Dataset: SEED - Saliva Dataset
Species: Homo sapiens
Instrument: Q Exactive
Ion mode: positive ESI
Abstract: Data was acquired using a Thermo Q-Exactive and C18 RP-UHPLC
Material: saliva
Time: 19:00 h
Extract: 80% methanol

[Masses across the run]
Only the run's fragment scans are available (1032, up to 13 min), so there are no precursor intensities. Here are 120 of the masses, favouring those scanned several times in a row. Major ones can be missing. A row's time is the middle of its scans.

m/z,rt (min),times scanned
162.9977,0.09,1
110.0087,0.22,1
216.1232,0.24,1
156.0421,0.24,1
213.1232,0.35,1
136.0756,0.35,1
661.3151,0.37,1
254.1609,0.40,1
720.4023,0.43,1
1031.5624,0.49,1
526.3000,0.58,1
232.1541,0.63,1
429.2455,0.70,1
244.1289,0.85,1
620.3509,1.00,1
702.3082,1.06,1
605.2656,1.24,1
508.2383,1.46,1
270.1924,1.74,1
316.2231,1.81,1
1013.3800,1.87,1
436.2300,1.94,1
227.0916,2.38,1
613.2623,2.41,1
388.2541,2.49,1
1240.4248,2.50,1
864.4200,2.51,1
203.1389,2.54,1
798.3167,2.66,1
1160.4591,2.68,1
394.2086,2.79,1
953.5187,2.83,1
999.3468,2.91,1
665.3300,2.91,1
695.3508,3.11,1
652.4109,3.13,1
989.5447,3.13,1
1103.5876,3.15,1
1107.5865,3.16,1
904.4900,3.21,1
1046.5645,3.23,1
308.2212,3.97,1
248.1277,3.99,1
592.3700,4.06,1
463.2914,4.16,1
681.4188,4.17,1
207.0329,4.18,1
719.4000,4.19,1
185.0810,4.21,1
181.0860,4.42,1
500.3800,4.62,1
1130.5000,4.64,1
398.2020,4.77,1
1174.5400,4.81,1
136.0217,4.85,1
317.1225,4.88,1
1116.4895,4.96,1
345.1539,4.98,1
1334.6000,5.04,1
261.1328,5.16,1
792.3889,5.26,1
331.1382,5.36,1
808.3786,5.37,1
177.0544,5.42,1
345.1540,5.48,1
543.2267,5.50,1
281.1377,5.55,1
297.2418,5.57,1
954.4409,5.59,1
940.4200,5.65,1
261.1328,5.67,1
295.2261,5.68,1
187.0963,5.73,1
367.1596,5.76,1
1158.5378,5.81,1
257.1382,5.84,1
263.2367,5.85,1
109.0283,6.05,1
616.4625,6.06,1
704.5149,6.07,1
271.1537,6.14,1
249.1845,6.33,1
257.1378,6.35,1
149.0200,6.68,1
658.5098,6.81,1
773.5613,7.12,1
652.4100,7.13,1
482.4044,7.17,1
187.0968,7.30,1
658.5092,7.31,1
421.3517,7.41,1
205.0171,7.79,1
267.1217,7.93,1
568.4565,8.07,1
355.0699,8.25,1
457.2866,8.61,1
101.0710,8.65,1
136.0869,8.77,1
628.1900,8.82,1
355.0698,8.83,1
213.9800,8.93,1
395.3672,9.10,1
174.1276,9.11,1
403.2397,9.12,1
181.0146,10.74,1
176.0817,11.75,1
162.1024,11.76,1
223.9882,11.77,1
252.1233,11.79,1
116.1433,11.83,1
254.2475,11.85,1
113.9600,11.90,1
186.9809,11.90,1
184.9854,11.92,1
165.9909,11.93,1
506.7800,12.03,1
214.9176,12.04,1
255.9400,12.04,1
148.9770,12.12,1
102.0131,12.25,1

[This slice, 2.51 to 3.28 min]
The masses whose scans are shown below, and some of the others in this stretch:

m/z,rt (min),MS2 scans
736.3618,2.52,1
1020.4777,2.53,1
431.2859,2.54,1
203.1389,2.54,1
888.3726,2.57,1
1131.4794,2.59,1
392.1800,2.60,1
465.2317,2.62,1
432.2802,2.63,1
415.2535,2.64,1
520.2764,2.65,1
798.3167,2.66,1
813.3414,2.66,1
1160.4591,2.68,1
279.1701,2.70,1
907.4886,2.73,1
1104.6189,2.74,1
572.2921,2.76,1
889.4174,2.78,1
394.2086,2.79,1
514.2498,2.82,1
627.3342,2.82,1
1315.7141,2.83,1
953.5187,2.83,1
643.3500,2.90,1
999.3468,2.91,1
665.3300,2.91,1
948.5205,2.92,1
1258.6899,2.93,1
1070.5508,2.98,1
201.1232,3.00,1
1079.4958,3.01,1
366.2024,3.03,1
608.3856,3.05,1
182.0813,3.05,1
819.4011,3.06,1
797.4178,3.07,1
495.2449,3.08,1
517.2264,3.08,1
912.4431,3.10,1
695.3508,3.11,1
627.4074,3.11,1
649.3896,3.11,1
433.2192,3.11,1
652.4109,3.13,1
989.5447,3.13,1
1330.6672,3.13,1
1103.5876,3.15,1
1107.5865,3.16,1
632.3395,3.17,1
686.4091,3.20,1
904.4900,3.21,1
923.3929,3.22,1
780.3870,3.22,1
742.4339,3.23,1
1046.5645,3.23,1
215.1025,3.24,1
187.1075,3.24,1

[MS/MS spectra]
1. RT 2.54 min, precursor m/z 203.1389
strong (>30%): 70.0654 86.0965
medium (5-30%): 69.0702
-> Composition C9H19N2O3+; not identified further. Likely class: Carboxylic acids and derivatives.
Peak assignments:
69.0702: C5H9+
70.0654: C4H8N+
86.0965: C5H12N+

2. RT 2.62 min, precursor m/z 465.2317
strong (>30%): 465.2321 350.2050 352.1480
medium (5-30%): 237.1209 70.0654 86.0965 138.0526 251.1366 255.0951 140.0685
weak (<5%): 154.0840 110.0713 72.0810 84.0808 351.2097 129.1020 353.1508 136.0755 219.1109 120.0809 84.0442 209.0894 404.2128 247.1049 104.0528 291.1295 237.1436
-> C20H34N4NaO7+; most likely C20H34N4O7 as [M+Na]+. No structure assigned.
Possible structures for C20H34N4O7 [M+Na]+ (probability):
CCC(C)C(NC(=O)C1CCCN1C(=O)C(NC(=O)C(N)CC(=O)O)C(C)C)C(=O)O (in silico) (7%)
CC(C)CC(NC(=O)C1CCCN1C(=O)C(NC(=O)C(N)CC(=O)O)C(C)C)C(=O)O (in silico) (5%)
not listed (88%)
Peak assignments:
70.0654: C4H8N+
72.0810: C4H10N+
84.0442: C4H6NO+
84.0808: C5H10N+
86.0965: C5H12N+
110.0713: C5H8N3+
120.0809: C8H10N+
129.1020: C6H13N2O+
136.0755: C8H10NO+
138.0526: C5H9NNaO2+
140.0685: C5H11NNaO2+
154.0840: C6H13NNaO2+
219.1109: C10H16N2NaO2+
237.1209: C10H18N2NaO3+
251.1366: C11H20N2NaO3+
255.0951: C9H16N2NaO5+
350.2050: C16H29N3NaO4+
352.1480: C14H23N3NaO6+
465.2321: C20H34N4NaO7+ precursor

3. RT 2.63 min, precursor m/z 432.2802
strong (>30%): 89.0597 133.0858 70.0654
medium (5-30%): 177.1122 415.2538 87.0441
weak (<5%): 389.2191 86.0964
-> Composition C18H42NO10+; not identified further. Likely class: Organooxygen compounds.
Peak assignments:
87.0441: C4H7O2+
89.0597: C4H9O2+
133.0858: C6H13O3+
177.1122: C8H17O4+
415.2538: C18H39O10+ (loss of NH3)

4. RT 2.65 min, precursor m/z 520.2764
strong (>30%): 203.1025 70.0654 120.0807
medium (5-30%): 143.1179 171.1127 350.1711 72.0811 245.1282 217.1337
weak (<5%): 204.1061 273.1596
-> C25H38N5O7+; most likely C25H37N5O7 as [M+H]+. No structure assigned. Likely class: Polypeptides.
Possible structures for C25H37N5O7 [M+H]+ (probability):
CC(N)C(=O)NC(C(=O)NC(Cc1ccccc1)C(=O)N1CCCC1C(=O)NC(CO)C(=O)O)C(C)C (in silico) (14%)
not listed (86%)
Peak assignments:
70.0654: C4H8N+
72.0811: C4H10N+
120.0807: C8H10N+
143.1179: C7H15N2O+
171.1127: C8H15N2O2+
203.1025: C8H15N2O4+
217.1337: C13H17N2O+
245.1282: C14H17N2O2+
350.1711: C17H24N3O5+

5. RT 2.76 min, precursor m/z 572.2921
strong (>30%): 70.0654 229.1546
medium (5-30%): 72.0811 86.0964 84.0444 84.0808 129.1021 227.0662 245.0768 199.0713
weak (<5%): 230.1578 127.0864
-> Composition C25H42N5O10+; not identified further. Likely class: Carboxylic acids and derivatives.
Peak assignments:
70.0654: C4H8N+
72.0811: C4H10N+
84.0444: C4H6NO+
84.0808: C5H10N+
86.0964: C5H12N+
127.0864: C6H11N2O+
129.1021: C6H13N2O+
199.0713: C8H11N2O4+
227.0662: C9H11N2O5+
229.1546: C11H21N2O3+
245.0768: C9H13N2O6+

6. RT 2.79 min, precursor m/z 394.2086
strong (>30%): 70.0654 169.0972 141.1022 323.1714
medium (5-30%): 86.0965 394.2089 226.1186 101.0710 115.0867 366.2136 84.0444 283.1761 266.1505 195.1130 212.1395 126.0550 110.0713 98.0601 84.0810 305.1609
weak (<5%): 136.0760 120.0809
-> C18H28N5O5+; most likely C18H27N5O5 as [M+H]+. No structure assigned. Likely class: Carboxylic acids and derivatives.
Peak assignments:
70.0654: C4H8N+
84.0444: C4H6NO+
84.0810: C5H10N+
86.0965: C5H12N+
98.0601: C5H8NO+
101.0710: C4H9N2O+
110.0713: C5H8N3+
115.0867: C5H11N2O+
120.0809: C8H10N+
126.0550: C6H8NO2+
136.0760: C8H10NO+
141.1022: C7H13N2O+
169.0972: C8H13N2O2+
195.1130: C10H15N2O2+
212.1395: C10H18N3O2+
226.1186: C10H16N3O3+
266.1505: C13H20N3O3+
283.1761: C13H23N4O3+
305.1609: C15H21N4O3+ (loss of C3H7NO2)
323.1714: C15H23N4O4+ (loss of C3H5NO)
366.2136: C17H28N5O4+ (loss of CO)
394.2089: C18H28N5O5+ precursor

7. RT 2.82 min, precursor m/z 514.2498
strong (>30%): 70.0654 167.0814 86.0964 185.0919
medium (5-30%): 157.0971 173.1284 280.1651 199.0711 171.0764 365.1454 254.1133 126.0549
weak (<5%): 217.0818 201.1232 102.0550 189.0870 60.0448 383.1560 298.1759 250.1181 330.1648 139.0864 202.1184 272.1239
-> C22H36N5O9+; most likely C22H35N5O9 as [M+H]+. No structure assigned. Likely class: Carboxylic acids and derivatives.
Peak assignments:
60.0448: C2H6NO+
70.0654: C4H8N+
86.0964: C5H12N+
102.0550: C4H8NO2+
126.0549: C6H8NO2+
157.0971: C7H13N2O2+
167.0814: C8H11N2O2+
171.0764: C7H11N2O3+
173.1284: C8H17N2O2+
185.0919: C8H13N2O3+
189.0870: C7H13N2O4+
199.0711: C8H11N2O4+
201.1232: C9H17N2O3+
217.0818: C8H13N2O5+
254.1133: C11H16N3O4+
280.1651: C14H22N3O3+
298.1759: C14H24N3O4+
365.1454: C16H21N4O6+
383.1560: C16H23N4O7+

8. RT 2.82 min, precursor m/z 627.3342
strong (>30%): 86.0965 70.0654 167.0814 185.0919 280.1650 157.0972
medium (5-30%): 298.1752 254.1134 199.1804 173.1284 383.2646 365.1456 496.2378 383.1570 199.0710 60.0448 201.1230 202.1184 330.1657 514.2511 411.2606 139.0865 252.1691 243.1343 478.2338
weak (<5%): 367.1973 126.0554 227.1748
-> Composition C28H47N6O10+; not identified further. Likely class: Carboxylic acids and derivatives.
Peak assignments:
60.0448: C2H6NO+
70.0654: C4H8N+
86.0965: C5H12N+
126.0554: C6H8NO2+
139.0865: C7H11N2O+
157.0972: C7H13N2O2+
167.0814: C8H11N2O2+
173.1284: C8H17N2O2+
185.0919: C8H13N2O3+
199.0710: C8H11N2O4+
199.1804: C11H23N2O+
201.1230: C9H17N2O3+
202.1184: C8H16N3O3+
227.1748: C12H23N2O2+
254.1134: C11H16N3O4+
280.1650: C14H22N3O3+
298.1752: C14H24N3O4+
330.1657: C14H24N3O6+
383.1570: C16H23N4O7+
478.2338: C27H32N3O5+
514.2511: C22H36N5O9+

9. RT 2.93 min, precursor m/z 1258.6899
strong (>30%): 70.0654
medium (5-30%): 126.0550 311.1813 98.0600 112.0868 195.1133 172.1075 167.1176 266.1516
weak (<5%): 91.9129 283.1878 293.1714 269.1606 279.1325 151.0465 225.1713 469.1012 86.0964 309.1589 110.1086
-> Low-mass fragments fit 172.1075 C7H14N3O2+, 126.0550 C6H8NO2+, 112.0868 C5H10N3+, 98.0600 C5H8NO+, 70.0654 C4H8N+.

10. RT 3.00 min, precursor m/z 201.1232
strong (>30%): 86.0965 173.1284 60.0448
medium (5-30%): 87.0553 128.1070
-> Composition C9H17N2O3+; not identified further. Likely class: Carboxylic acids and derivatives.
Peak assignments:
60.0448: C2H6NO+
86.0965: C5H12N+
87.0553: C3H7N2O+
128.1070: C7H14NO+ (loss of C2H3NO2)
173.1284: C8H17N2O2+ (loss of CO)

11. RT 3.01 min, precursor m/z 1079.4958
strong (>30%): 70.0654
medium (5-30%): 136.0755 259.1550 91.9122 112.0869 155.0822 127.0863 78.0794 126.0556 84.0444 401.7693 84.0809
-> Low-mass fragments fit 136.0755 C8H10NO+, 127.0863 C6H11N2O+, 126.0556 C6H8NO2+, 112.0869 C5H10N3+, 84.0809 C5H10N+, 84.0444 C4H6NO+, 70.0654 C4H8N+.

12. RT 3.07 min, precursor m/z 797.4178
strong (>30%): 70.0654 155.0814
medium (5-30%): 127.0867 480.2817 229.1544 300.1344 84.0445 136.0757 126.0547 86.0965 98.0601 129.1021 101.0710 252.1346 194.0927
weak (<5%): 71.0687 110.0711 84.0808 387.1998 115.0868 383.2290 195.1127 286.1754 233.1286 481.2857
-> C39H57N8O10+; most likely C39H56N8O10 as [M+H]+. No structure assigned. Likely class: Polypeptides.
Peak assignments:
70.0654: C4H8N+
84.0445: C4H6NO+
84.0808: C5H10N+
86.0965: C5H12N+
98.0601: C5H8NO+
101.0710: C4H9N2O+
110.0711: C5H8N3+
126.0547: C6H8NO2+
127.0867: C6H11N2O+
129.1021: C6H13N2O+
136.0757: C8H10NO+
155.0814: C7H11N2O2+
194.0927: C9H12N3O2+
229.1544: C11H21N2O3+
252.1346: C12H18N3O3+
300.1344: C16H18N3O3+

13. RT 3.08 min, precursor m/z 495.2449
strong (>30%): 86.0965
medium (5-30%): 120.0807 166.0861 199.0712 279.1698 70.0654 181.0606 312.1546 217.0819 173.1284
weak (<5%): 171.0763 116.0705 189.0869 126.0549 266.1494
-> C23H35N4O8+; most likely C23H34N4O8 as [M+H]+. No structure assigned. Likely class: Polypeptides.
Possible structures for C23H34N4O8 [M+H]+ (probability):
CC(C)CC(NC(=O)C(CO)NC(=O)C(N)CCC(=O)O)C(=O)NC(Cc1ccccc1)C(=O)O (in silico) (20%)
not listed (80%)
Peak assignments:
70.0654: C4H8N+
86.0965: C5H12N+
116.0705: C5H10NO2+
120.0807: C8H10N+
126.0549: C6H8NO2+
166.0861: C9H12NO2+
171.0763: C7H11N2O3+
173.1284: C8H17N2O2+
181.0606: C8H9N2O3+
189.0869: C7H13N2O4+
199.0712: C8H11N2O4+
217.0819: C8H13N2O5+
266.1494: C13H20N3O3+
279.1698: C15H23N2O3+
312.1546: C14H22N3O5+

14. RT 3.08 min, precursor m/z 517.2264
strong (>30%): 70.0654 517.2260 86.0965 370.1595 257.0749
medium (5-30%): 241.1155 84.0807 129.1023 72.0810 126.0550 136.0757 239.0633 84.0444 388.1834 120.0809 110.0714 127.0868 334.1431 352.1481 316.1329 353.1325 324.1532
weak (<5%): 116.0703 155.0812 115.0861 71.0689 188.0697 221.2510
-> Comes out with scan 13, and the two masses fit one molecule, C23H34N4O8, as [M+H]+ there and [M+Na]+ here. That would make the ion C23H34N4NaO8+.
Peak assignments:
70.0654: C4H8N+
72.0810: C4H10N+
84.0444: C4H6NO+
84.0807: C5H10N+
86.0965: C5H12N+
110.0714: C5H8N3+
115.0861: C5H11N2O+
116.0703: C5H10NO2+
120.0809: C8H10N+
126.0550: C6H8NO2+
127.0868: C6H11N2O+
129.1023: C6H13N2O+
136.0757: C8H10NO+
155.0812: C7H11N2O2+
239.0633: C8H12N2NaO5+
241.1155: C9H18N2NaO4+
257.0749: C8H14N2NaO6+
316.1329: C21H18NO2+
324.1532: C13H23N3NaO5+
334.1431: C21H20NO3+
352.1481: C14H23N3NaO6+
353.1325: C14H22N2NaO7+
388.1834: C18H27N3NaO5+
517.2260: C23H34N4NaO8+ precursor

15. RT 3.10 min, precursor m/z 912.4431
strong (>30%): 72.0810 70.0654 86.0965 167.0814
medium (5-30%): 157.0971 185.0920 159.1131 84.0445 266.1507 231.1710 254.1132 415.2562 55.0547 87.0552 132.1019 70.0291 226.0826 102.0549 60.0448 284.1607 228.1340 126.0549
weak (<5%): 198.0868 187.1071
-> Low-mass fragments fit 167.0814 C8H11N2O2+, 159.1131 C7H15N2O2+, 157.0971 C7H13N2O2+, 132.1019 C6H14NO2+, 126.0549 C6H8NO2+, 102.0549 C4H8NO2+, 87.0552 C3H7N2O+, 86.0965 C5H12N+, 84.0445 C4H6NO+, 72.0810 C4H10N+, 70.0654 C4H8N+, 70.0291 C3H4NO+, 60.0448 C2H6NO+, 55.0547 C4H7+.

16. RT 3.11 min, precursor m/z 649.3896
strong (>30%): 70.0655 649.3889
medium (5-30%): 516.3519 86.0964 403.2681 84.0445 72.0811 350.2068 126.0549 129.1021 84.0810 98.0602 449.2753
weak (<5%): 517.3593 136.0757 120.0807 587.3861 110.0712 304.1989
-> C30H54N6NaO8+; most likely C30H54N6O8 as [M+Na]+. No structure assigned. Another ion of the same compound would help confirm this.
Peak assignments:
70.0655: C4H8N+
72.0811: C4H10N+
84.0445: C4H6NO+
84.0810: C5H10N+
86.0964: C5H12N+
98.0602: C5H8NO+
120.0807: C8H10N+
126.0549: C6H8NO2+
129.1021: C6H13N2O+
136.0757: C8H10NO+
350.2068: C18H28N3O4+
649.3889: C30H54N6NaO8+ precursor

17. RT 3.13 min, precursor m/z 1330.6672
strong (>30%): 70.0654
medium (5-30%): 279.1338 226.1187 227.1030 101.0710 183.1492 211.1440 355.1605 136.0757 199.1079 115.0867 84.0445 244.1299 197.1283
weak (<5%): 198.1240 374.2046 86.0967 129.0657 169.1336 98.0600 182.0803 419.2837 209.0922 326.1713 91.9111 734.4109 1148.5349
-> Low-mass fragments fit 136.0757 C8H10NO+, 115.0867 C5H11N2O+, 101.0710 C4H9N2O+, 84.0445 C4H6NO+, 70.0654 C4H8N+.

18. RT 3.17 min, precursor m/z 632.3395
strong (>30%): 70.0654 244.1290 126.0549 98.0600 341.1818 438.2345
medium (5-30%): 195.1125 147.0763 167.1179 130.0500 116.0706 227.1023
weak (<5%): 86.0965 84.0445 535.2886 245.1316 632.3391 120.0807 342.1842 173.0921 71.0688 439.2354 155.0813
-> C30H46N7O8+; most likely C30H45N7O8 as [M+H]+. No structure assigned. Likely class: Polypeptides.
Possible structures for C30H45N7O8 [M+H]+ (probability):
NC(=O)CCC(NC(=O)C1CCCN1C(=O)C1CCCN1C(=O)C1CCCN1C(=O)C1CCCN1C(=O)C1CCCN1)C(=O)O (in silico) (19%)
not listed (81%)
Peak assignments:
70.0654: C4H8N+
84.0445: C4H6NO+
86.0965: C5H12N+
98.0600: C5H8NO+
116.0706: C5H10NO2+
126.0549: C6H8NO2+
130.0500: C5H8NO3+
147.0763: C5H11N2O3+
167.1179: C9H15N2O+
195.1125: C10H15N2O2+
227.1023: C10H15N2O4+
244.1290: C10H18N3O4+
341.1818: C15H25N4O5+
438.2345: C20H32N5O6+
535.2886: C25H39N6O7+ (loss of C5H7NO)
632.3391: C30H46N7O8+ precursor

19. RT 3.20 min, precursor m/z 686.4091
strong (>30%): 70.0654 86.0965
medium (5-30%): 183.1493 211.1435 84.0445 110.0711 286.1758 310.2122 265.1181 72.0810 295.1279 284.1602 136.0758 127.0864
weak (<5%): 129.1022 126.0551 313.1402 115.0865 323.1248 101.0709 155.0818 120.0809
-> Low-mass fragments fit 136.0758 C8H10NO+, 127.0864 C6H11N2O+, 110.0711 C5H8N3+, 86.0965 C5H12N+, 84.0445 C4H6NO+, 72.0810 C4H10N+, 70.0654 C4H8N+.

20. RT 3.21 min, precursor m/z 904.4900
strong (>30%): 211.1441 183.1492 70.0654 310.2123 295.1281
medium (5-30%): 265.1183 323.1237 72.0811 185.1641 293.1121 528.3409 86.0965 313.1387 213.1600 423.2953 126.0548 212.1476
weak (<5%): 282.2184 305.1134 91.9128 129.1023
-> Low-mass fragments fit 126.0548 C6H8NO2+, 86.0965 C5H12N+, 72.0811 C4H10N+, 70.0654 C4H8N+.

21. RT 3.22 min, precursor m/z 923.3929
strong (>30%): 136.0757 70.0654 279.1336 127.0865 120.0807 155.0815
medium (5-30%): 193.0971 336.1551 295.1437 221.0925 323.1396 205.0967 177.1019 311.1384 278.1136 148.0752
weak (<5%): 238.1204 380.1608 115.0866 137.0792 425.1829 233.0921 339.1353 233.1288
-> Composition C47H55N8O12+; not identified further. Likely class: Polypeptides.
Peak assignments:
70.0654: C4H8N+
115.0866: C5H11N2O+
120.0807: C8H10N+
127.0865: C6H11N2O+
136.0757: C8H10NO+
148.0752: C9H10NO+
155.0815: C7H11N2O2+
177.1019: C10H13N2O+
193.0971: C10H13N2O2+
205.0967: C11H13N2O2+
221.0925: C11H13N2O3+
278.1136: C13H16N3O4+
279.1336: C14H19N2O4+
295.1437: C18H19N2O2+
311.1384: C18H19N2O3+
323.1396: C19H19N2O3+
336.1551: C16H22N3O5+

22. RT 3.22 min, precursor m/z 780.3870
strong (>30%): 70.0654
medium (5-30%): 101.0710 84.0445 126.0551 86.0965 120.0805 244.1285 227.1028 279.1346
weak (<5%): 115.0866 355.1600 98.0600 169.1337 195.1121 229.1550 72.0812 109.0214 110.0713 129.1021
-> Low-mass fragments fit 126.0551 C6H8NO2+, 120.0805 C8H10N+, 101.0710 C4H9N2O+, 86.0965 C5H12N+, 84.0445 C4H6NO+, 70.0654 C4H8N+.

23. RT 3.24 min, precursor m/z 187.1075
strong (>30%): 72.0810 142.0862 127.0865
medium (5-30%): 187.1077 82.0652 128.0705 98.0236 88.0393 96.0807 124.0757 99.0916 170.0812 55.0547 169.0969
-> Composition C8H15N2O3+; not identified further. Likely class: Carboxylic acids and derivatives.
Peak assignments:
55.0547: C4H7+
72.0810: C4H10N+
82.0652: C5H8N+
88.0393: C3H6NO2+ (loss of C5H9NO)
96.0807: C6H10N+ (loss of C2H5NO3)
98.0236: C4H4NO2+ (loss of C4H11NO)
99.0916: C5H11N2+ (loss of C3H4O3)
124.0757: C7H10NO+ (loss of CH5NO2)
127.0865: C6H11N2O+ (loss of C2H4O2)
128.0705: C6H10NO2+ (loss of C2H5NO)
142.0862: C7H12NO2+ (loss of CH3NO)
169.0969: C8H13N2O2+ (loss of H2O)
170.0812: C8H12NO3+ (loss of NH3)
187.1077: C8H15N2O3+ precursor

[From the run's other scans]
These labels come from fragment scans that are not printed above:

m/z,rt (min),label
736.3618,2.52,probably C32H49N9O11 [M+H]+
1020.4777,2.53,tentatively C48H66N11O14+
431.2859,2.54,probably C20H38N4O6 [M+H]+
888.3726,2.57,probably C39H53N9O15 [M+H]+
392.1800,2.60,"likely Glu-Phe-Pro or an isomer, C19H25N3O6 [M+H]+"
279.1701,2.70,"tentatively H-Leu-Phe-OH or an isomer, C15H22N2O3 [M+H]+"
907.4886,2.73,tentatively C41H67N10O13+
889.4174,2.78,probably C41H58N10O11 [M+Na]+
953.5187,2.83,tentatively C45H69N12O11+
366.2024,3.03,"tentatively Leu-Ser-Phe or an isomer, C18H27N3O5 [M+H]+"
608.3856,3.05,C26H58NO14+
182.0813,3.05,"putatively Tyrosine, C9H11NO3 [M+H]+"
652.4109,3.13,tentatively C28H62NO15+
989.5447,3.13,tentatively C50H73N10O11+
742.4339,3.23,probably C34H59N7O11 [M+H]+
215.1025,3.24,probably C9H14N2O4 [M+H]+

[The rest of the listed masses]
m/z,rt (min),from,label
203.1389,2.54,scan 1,C9H19N2O3+
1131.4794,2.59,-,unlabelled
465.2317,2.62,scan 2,probably C20H34N4O7 [M+Na]+
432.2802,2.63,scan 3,C18H42NO10+
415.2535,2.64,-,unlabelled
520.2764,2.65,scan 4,probably C25H37N5O7 [M+H]+
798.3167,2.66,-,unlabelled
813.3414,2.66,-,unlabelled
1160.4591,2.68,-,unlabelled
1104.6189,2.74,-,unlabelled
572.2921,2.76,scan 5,C25H42N5O10+
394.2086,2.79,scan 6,probably C18H27N5O5 [M+H]+
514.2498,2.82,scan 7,probably C22H35N5O9 [M+H]+
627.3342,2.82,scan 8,C28H47N6O10+
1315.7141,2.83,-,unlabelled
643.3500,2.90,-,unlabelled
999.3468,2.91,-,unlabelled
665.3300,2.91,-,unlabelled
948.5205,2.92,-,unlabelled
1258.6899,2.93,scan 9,unlabelled
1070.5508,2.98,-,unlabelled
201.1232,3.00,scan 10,C9H17N2O3+
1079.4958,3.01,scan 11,unlabelled
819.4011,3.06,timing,probably [M+Na]+ of the molecule that gives 797.4178 (C39H56N8O10)
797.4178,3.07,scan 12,probably C39H56N8O10 [M+H]+
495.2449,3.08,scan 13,probably C23H34N4O8 [M+H]+
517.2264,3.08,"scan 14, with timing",probably [M+Na]+ of the molecule that gives 495.2449 (C23H34N4O8)
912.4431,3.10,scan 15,unlabelled
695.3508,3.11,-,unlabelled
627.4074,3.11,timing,probably [M+H]+ of the molecule that gives 649.3896 (C30H54N6O8)
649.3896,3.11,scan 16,probably C30H54N6O8 [M+Na]+
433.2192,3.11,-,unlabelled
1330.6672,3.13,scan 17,unlabelled
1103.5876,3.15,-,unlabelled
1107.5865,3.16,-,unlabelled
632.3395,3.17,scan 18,probably C30H45N7O8 [M+H]+
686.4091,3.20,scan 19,unlabelled
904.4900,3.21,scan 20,unlabelled
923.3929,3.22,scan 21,C47H55N8O12+
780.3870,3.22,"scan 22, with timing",probably [M+K]+ of the molecule that gives 742.4339 (C34H59N7O11)
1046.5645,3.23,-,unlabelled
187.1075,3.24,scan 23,C8H15N2O3+

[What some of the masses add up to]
- At 3.07 min, 2 masses probably come from one molecule, C39H56N8O10: 797.4178 [M+H]+ and 819.4011 [M+Na]+.
- At 3.08 min, 2 masses probably come from one molecule, C23H34N4O8: 495.2449 [M+H]+ and 517.2264 [M+Na]+.
- At 3.11 min, 2 masses probably come from one molecule, C30H54N6O8: 649.3896 [M+Na]+ and 627.4074 [M+H]+.
- At 3.23 min, 2 masses probably come from one molecule, C34H59N7O11: 742.4339 [M+H]+ and 780.3870 [M+K]+.